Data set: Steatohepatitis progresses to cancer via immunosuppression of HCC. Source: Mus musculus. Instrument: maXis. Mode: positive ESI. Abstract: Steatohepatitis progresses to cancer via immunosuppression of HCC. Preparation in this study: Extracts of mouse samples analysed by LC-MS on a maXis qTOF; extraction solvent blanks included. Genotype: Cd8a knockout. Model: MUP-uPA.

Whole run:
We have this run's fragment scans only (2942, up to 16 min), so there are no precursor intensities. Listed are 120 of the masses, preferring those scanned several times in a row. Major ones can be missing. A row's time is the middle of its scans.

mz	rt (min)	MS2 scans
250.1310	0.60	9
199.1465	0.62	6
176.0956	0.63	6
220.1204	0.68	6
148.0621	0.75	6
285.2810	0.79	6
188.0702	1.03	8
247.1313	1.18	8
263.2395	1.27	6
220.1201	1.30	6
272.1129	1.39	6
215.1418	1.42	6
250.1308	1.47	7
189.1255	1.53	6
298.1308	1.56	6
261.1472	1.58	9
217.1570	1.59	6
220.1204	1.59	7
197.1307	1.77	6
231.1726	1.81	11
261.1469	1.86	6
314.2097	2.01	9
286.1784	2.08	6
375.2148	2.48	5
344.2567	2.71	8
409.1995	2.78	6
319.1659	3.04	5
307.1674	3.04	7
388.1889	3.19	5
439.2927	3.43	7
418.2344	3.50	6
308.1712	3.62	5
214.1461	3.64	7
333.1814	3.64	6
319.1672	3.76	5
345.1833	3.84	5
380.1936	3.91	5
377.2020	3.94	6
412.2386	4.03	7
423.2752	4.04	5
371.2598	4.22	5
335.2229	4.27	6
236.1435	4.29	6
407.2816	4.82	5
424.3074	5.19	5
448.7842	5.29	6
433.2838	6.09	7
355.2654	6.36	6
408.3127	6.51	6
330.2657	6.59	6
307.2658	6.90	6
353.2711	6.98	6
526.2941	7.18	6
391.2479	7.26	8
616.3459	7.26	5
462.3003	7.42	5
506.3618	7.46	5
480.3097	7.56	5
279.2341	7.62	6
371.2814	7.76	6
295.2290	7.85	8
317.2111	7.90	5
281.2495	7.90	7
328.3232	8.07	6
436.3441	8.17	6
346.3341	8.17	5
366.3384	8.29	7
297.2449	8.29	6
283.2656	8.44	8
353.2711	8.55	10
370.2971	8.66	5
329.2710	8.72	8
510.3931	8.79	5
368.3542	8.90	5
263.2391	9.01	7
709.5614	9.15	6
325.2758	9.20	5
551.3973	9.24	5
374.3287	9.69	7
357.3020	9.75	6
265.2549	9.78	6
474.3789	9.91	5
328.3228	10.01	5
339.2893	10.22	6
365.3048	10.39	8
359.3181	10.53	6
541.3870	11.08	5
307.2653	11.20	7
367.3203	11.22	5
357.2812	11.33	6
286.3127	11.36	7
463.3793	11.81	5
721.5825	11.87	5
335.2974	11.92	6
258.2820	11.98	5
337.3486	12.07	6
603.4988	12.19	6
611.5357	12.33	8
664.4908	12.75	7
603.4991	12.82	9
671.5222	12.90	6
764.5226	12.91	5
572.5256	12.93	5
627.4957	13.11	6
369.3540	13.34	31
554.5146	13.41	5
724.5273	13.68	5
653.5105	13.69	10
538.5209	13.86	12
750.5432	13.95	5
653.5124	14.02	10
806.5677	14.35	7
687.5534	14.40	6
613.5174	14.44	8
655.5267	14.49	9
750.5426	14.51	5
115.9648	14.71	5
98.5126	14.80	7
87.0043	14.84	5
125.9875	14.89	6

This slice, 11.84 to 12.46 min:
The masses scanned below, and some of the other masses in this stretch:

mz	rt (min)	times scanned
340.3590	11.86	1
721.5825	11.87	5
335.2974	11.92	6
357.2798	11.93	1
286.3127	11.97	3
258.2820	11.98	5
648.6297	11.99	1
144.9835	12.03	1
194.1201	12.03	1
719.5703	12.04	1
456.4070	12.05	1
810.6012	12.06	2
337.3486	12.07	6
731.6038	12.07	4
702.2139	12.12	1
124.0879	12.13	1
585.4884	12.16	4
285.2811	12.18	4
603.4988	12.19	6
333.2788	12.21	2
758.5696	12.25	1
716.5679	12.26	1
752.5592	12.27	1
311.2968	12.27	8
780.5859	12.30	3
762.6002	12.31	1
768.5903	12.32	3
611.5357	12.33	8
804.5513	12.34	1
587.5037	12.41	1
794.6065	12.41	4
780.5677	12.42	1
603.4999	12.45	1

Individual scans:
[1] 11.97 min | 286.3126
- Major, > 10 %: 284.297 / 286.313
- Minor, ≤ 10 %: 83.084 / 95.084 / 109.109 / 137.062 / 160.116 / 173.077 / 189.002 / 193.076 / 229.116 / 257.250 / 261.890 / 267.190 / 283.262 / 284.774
Tentative composition C18H40NO+. A better scan would help confirm this.

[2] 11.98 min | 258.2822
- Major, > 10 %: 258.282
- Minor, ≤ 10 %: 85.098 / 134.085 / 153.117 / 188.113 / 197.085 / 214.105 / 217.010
Tentative composition C16H36NO+. A better scan would help confirm this.

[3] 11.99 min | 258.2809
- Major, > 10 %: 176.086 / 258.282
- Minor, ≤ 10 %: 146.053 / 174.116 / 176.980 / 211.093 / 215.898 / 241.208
Tentative composition C16H36NO+. A better scan would help confirm this.

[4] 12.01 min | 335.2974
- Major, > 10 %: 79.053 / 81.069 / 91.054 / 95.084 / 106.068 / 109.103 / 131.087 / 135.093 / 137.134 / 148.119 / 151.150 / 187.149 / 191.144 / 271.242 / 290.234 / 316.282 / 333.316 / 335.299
Tentative composition C22H39O2+.

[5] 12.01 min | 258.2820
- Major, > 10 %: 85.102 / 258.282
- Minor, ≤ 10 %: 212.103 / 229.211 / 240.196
Tentative composition C16H36NO+. A better scan would help confirm this.

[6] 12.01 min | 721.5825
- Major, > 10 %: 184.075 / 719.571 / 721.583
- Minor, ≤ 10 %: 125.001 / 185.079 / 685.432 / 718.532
C39H82N2O7P+; most likely C39H81N2O7P as [M+H]+. No structure assigned. (p = 0.83).
Peak assignments:
- 721.583 C39H82N2O7P+ (precursor)
- 125.001 C2H6O4P+

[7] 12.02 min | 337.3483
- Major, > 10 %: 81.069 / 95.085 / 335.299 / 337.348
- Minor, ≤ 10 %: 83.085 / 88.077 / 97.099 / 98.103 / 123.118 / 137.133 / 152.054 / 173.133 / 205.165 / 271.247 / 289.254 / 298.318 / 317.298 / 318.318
Tentative composition C23H45O+. This ion alone may not settle the call.

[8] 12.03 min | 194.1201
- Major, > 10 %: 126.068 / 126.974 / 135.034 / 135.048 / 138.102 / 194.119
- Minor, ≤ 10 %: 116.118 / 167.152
Composition C11H16NO2+; not identified further. A better scan would help confirm this.

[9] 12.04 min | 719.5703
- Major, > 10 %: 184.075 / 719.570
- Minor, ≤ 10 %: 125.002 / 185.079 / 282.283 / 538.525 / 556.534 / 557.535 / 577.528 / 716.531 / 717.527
C39H80N2O7P+; most likely C39H79N2O7P as [M+H]+. No structure assigned. (p = 0.89).
Peak assignments:
- 719.570 C39H80N2O7P+ (precursor)
- 556.534 C34H70NO4+

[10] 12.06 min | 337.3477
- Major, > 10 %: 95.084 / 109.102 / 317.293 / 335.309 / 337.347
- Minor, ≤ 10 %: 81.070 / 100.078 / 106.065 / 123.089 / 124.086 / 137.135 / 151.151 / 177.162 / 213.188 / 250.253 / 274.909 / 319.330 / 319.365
Tentative composition C23H45O+. This ion alone may not settle the call.

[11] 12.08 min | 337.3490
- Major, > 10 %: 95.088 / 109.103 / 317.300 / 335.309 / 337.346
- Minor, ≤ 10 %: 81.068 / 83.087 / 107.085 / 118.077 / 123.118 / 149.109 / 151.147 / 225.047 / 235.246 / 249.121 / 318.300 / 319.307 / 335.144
Tentative composition C23H45O+. This ion alone may not settle the call.

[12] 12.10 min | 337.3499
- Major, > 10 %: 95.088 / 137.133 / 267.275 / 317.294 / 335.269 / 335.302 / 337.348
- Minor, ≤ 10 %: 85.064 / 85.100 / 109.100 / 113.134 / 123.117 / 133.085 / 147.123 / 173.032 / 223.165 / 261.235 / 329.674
Tentative composition C23H45O+. This ion alone may not settle the call.

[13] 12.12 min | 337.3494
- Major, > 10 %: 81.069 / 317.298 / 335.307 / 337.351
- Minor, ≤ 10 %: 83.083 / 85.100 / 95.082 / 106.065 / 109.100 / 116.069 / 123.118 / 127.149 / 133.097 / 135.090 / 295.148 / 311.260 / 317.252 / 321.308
Tentative composition C23H45O+. This ion alone may not settle the call.

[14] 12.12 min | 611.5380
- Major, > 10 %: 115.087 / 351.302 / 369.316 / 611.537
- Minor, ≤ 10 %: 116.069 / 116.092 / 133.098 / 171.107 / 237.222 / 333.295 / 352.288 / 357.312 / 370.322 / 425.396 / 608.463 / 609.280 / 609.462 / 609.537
[M+H]+ of C36H70N2O5; probably NAOrn 15:0/16:0, CCCCCCCCCCCCCCC(=O)OC(CCCCCCCC)CCCCCCC(=O)NC(CCCN)C(=O)O or a near isomer. (p = 0.75). Class: Carboxylic acids and derivatives.
Peak assignments:
- 611.537 C36H71N2O5+ (precursor)
- 369.316 C21H41N2O3+
- 357.312 C20H41N2O3+
- 352.288 C21H38NO3+
- 351.302 C21H39N2O2+
- 333.295 C21H37N2O+
- 237.222 C16H29O+
- 133.098 C5H13N2O2+
- 115.087 C5H11N2O+

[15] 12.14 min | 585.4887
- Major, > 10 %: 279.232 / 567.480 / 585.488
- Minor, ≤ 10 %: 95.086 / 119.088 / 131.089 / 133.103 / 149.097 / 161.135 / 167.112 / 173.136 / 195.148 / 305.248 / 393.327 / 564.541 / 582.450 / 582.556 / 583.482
Tentative composition C38H65O4+.

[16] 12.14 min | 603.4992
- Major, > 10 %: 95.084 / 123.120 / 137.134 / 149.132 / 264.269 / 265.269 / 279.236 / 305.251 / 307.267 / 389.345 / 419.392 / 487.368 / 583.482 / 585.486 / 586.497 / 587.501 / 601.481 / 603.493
Tentative composition C38H67O5+.

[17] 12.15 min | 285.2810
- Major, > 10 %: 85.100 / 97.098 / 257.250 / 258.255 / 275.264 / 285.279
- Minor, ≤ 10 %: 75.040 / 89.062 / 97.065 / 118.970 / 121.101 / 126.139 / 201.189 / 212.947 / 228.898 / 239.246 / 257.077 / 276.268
Tentatively ethyl hexadecanoate, CCCCCCCCCCCCCCCC(=O)OCC or a related isomer (C18H36O2, [M+H]+). (p = 0.58). Class: Fatty Acyls.
Peak assignments:
- 285.279 C18H37O2+ (precursor)
- 257.250 C16H33O2+
- 121.101 C9H13+
- 97.065 C6H9O+
- 85.100 C6H13+

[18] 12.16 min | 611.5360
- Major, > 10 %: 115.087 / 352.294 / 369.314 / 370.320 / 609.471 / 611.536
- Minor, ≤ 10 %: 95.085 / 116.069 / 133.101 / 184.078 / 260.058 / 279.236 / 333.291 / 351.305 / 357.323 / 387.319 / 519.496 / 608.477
Tentatively NAOrn 15:0/16:0, CCCCCCCCCCCCCCC(=O)OC(CCCCCCCC)CCCCCCC(=O)NC(CCCN)C(=O)O or a related isomer (C36H70N2O5, [M+H]+). (p = 0.58).
Peak assignments:
- 611.536 C36H71N2O5+ (precursor)
- 519.496 C33H63N2O2+
- 369.314 C21H41N2O3+
- 351.305 C21H39N2O2+
- 333.291 C21H37N2O+
- 279.236 C18H31O2+
- 184.078 C12H10NO+
- 133.101 C10H13+
- 115.087 C5H11N2O+
- 95.085 C7H11+

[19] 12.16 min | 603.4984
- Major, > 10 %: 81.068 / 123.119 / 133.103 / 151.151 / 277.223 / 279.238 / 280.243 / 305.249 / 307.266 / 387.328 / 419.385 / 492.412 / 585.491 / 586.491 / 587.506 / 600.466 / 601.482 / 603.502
Tentative composition C38H67O5+.

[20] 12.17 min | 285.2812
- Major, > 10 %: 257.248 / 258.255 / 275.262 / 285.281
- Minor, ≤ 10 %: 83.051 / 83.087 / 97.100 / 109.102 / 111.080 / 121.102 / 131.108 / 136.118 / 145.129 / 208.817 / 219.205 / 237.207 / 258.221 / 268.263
Tentatively ethyl hexadecanoate, CCCCCCCCCCCCCCCC(=O)OCC or a related isomer (C18H36O2, [M+H]+). (p = 0.70). Class: Fatty Acyls.
Peak assignments:
- 285.281 C18H37O2+ (precursor)
- 257.248 C16H33O2+
- 131.108 C7H15O2+
- 121.102 C9H13+
- 111.080 C7H11O+
- 109.102 C8H13+
- 97.100 C7H13+
- 83.087 C6H11+
- 83.051 C5H7O+

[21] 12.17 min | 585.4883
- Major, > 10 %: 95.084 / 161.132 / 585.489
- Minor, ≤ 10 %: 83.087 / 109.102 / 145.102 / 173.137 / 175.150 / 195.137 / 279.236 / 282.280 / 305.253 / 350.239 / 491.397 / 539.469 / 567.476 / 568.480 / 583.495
Tentative composition C38H65O4+. (p = 0.59).
Possible structures for C38H64O4 [M+H]+ (probability):
- CCC=CCC=CCC=CCC=CCC=CCCCC(=O)OC(CCCCCCCCC)CCCCCCCC(=O)O, p=0.04
- CCC=CCC=CCC=CCC=CCCC(=O)OC(CCCC=CCCCCCCCC)CCCCCCCC(=O)O, p=0.04
- CCC=CCC=CCC=CCC=CCC=CCCCC(=O)OC(CCCCCCCCCC)CCCCCCC(=O)O, p=0.03
- CCCCCCC1COC(C(=O)OC2CCC3(C)C(=CCC4C3CCC3(C)C(C(C)CCCC(C)C)CCC43)C2)CO1, p=0.03
- not listed, p=0.86
Peak assignments:
- 585.489 C38H65O4+ (precursor)
- 567.476 C38H63O3+
- 279.236 C18H31O2+
- 195.137 C12H19O2+
- 175.150 C13H19+
- 161.132 C12H17+
- 145.102 C11H13+
- 109.102 C8H13+
- 95.084 C7H11+
- 83.087 C6H11+

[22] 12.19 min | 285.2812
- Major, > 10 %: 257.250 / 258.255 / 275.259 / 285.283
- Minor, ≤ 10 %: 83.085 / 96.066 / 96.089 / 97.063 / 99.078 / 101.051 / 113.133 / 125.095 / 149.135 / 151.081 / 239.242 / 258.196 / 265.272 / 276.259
Tentatively ethyl hexadecanoate, CCCCCCCCCCCCCCCC(=O)OCC or a related isomer (C18H36O2, [M+H]+). (p = 0.70). Class: Fatty Acyls.
Peak assignments:
- 285.283 C18H37O2+ (precursor)
- 257.250 C16H33O2+
- 113.133 C8H17+

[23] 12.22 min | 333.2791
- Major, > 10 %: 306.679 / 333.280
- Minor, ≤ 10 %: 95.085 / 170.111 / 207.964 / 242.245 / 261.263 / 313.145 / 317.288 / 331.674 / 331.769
Composition C20H38NaO2+; not identified further. This ion alone may not settle the call.

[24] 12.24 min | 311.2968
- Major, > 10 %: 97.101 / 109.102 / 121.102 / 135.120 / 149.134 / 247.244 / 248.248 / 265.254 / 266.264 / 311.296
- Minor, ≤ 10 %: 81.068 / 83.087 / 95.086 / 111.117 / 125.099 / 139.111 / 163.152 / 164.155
C20H39O2+; most likely C20H38O2 as [M+H]+. No structure assigned. (p = 1.00). Class: Fatty Acyls.
Peak assignments:
- 311.296 C20H39O2+ (precursor)
- 265.254 C18H33O+
- 247.244 C18H31+
- 149.134 C11H17+
- 139.111 C9H15O+
- 121.102 C9H13+
- 111.117 C8H15+
- 109.102 C8H13+
- 97.101 C7H13+
- 95.086 C7H11+
- 83.087 C6H11+

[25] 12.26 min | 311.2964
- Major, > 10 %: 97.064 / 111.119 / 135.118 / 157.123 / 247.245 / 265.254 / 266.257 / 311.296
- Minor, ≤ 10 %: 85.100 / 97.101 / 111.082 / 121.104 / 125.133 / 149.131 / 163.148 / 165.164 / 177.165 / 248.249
Tentative: FA 18:1 ethyl ester (C20H38O2, [M+H]+). Compound class: fatty acid ester.
Peak assignments:
- 311.296 C20H39O2+ (precursor)
- 265.254 C18H33O+
- 247.245 C18H31+
- 165.164 C12H21+
- 163.148 C12H19+
- 149.131 C11H17+
- 135.118 C10H15+
- 125.133 C9H17+
- 121.104 C9H13+
- 111.119 C8H15+
- 111.082 C7H11O+
- 97.101 C7H13+
- 97.064 C6H9O+

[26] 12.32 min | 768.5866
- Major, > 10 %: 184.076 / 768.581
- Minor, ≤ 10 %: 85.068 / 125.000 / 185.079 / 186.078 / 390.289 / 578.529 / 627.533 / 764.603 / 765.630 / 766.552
Likely the lipid PC O-36:4 (C44H82NO7P, [M+H]+). (p = 0.75)

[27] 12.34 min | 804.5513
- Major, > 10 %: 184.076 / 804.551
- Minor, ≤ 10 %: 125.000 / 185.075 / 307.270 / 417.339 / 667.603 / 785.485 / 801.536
C46H79NO8P+; most likely C46H78NO8P as [M+H]+. No structure assigned. (p = 0.89) Class: Glycerophospholipids.

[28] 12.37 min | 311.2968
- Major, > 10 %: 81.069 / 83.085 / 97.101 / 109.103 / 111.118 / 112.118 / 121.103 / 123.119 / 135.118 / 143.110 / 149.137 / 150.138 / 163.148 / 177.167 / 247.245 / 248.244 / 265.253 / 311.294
C20H39O2+; most likely C20H38O2 as [M+H]+. No structure assigned. (p = 0.93). Class: Fatty Acyls.
Peak assignments:
- 311.294 C20H39O2+ (precursor)
- 265.253 C18H33O+
- 247.245 C18H31+
- 163.148 C12H19+
- 135.118 C10H15+
- 123.119 C9H15+
- 121.103 C9H13+
- 111.118 C8H15+
- 109.103 C8H13+
- 97.101 C7H13+
- 83.085 C6H11+
- 81.069 C6H9+

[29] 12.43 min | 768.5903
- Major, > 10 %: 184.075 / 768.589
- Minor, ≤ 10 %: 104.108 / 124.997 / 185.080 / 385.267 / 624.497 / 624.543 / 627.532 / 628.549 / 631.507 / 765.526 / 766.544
[M+H]+ of PC O-36:4, C44H82NO7P (rule-based lipid annotation).
Peak assignments:
- 768.589 C44H83NO7P+ (precursor)
- 624.497 C33H71NO7P+

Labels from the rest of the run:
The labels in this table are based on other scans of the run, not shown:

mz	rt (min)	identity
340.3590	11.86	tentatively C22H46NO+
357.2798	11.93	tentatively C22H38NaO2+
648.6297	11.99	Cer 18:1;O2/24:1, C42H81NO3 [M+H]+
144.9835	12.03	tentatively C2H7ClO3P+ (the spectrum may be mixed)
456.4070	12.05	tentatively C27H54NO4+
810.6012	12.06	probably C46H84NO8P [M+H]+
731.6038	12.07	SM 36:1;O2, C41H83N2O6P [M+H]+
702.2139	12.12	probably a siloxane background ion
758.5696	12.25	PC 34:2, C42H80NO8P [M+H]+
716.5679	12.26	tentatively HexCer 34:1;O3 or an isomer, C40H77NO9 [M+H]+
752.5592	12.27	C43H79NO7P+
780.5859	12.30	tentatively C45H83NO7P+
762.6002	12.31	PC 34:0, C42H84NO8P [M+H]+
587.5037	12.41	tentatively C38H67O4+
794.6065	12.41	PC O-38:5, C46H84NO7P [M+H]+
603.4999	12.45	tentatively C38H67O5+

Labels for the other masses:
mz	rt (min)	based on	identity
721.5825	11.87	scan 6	probably C39H81N2O7P [M+H]+
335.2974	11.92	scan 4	tentatively C22H39O2+
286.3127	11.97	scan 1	tentatively C18H40NO+
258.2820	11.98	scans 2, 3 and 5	tentatively C16H36NO+
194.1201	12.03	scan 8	probably C11H16NO2+
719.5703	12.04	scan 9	probably C39H79N2O7P [M+H]+
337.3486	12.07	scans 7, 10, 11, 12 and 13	tentatively C23H45O+
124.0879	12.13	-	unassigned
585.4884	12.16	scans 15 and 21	tentatively C38H65O4+
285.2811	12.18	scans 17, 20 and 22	tentatively ethyl hexadecanoate or an isomer, C18H36O2 [M+H]+
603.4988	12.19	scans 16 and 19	tentatively C38H67O5+
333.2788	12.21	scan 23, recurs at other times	probably C20H38NaO2+ (perhaps background, or a peak's tail)
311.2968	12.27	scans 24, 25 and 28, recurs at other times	tentatively FA 18:1 ethyl ester or an isomer, C20H38O2 [M+H]+ (perhaps background, or a peak's tail)
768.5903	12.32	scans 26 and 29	likely PC O-36:4, C44H82NO7P [M+H]+
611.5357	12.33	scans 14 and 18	likely NAOrn 15:0/16:0 or an isomer, C36H70N2O5 [M+H]+
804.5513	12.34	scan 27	probably C46H78NO8P [M+H]+
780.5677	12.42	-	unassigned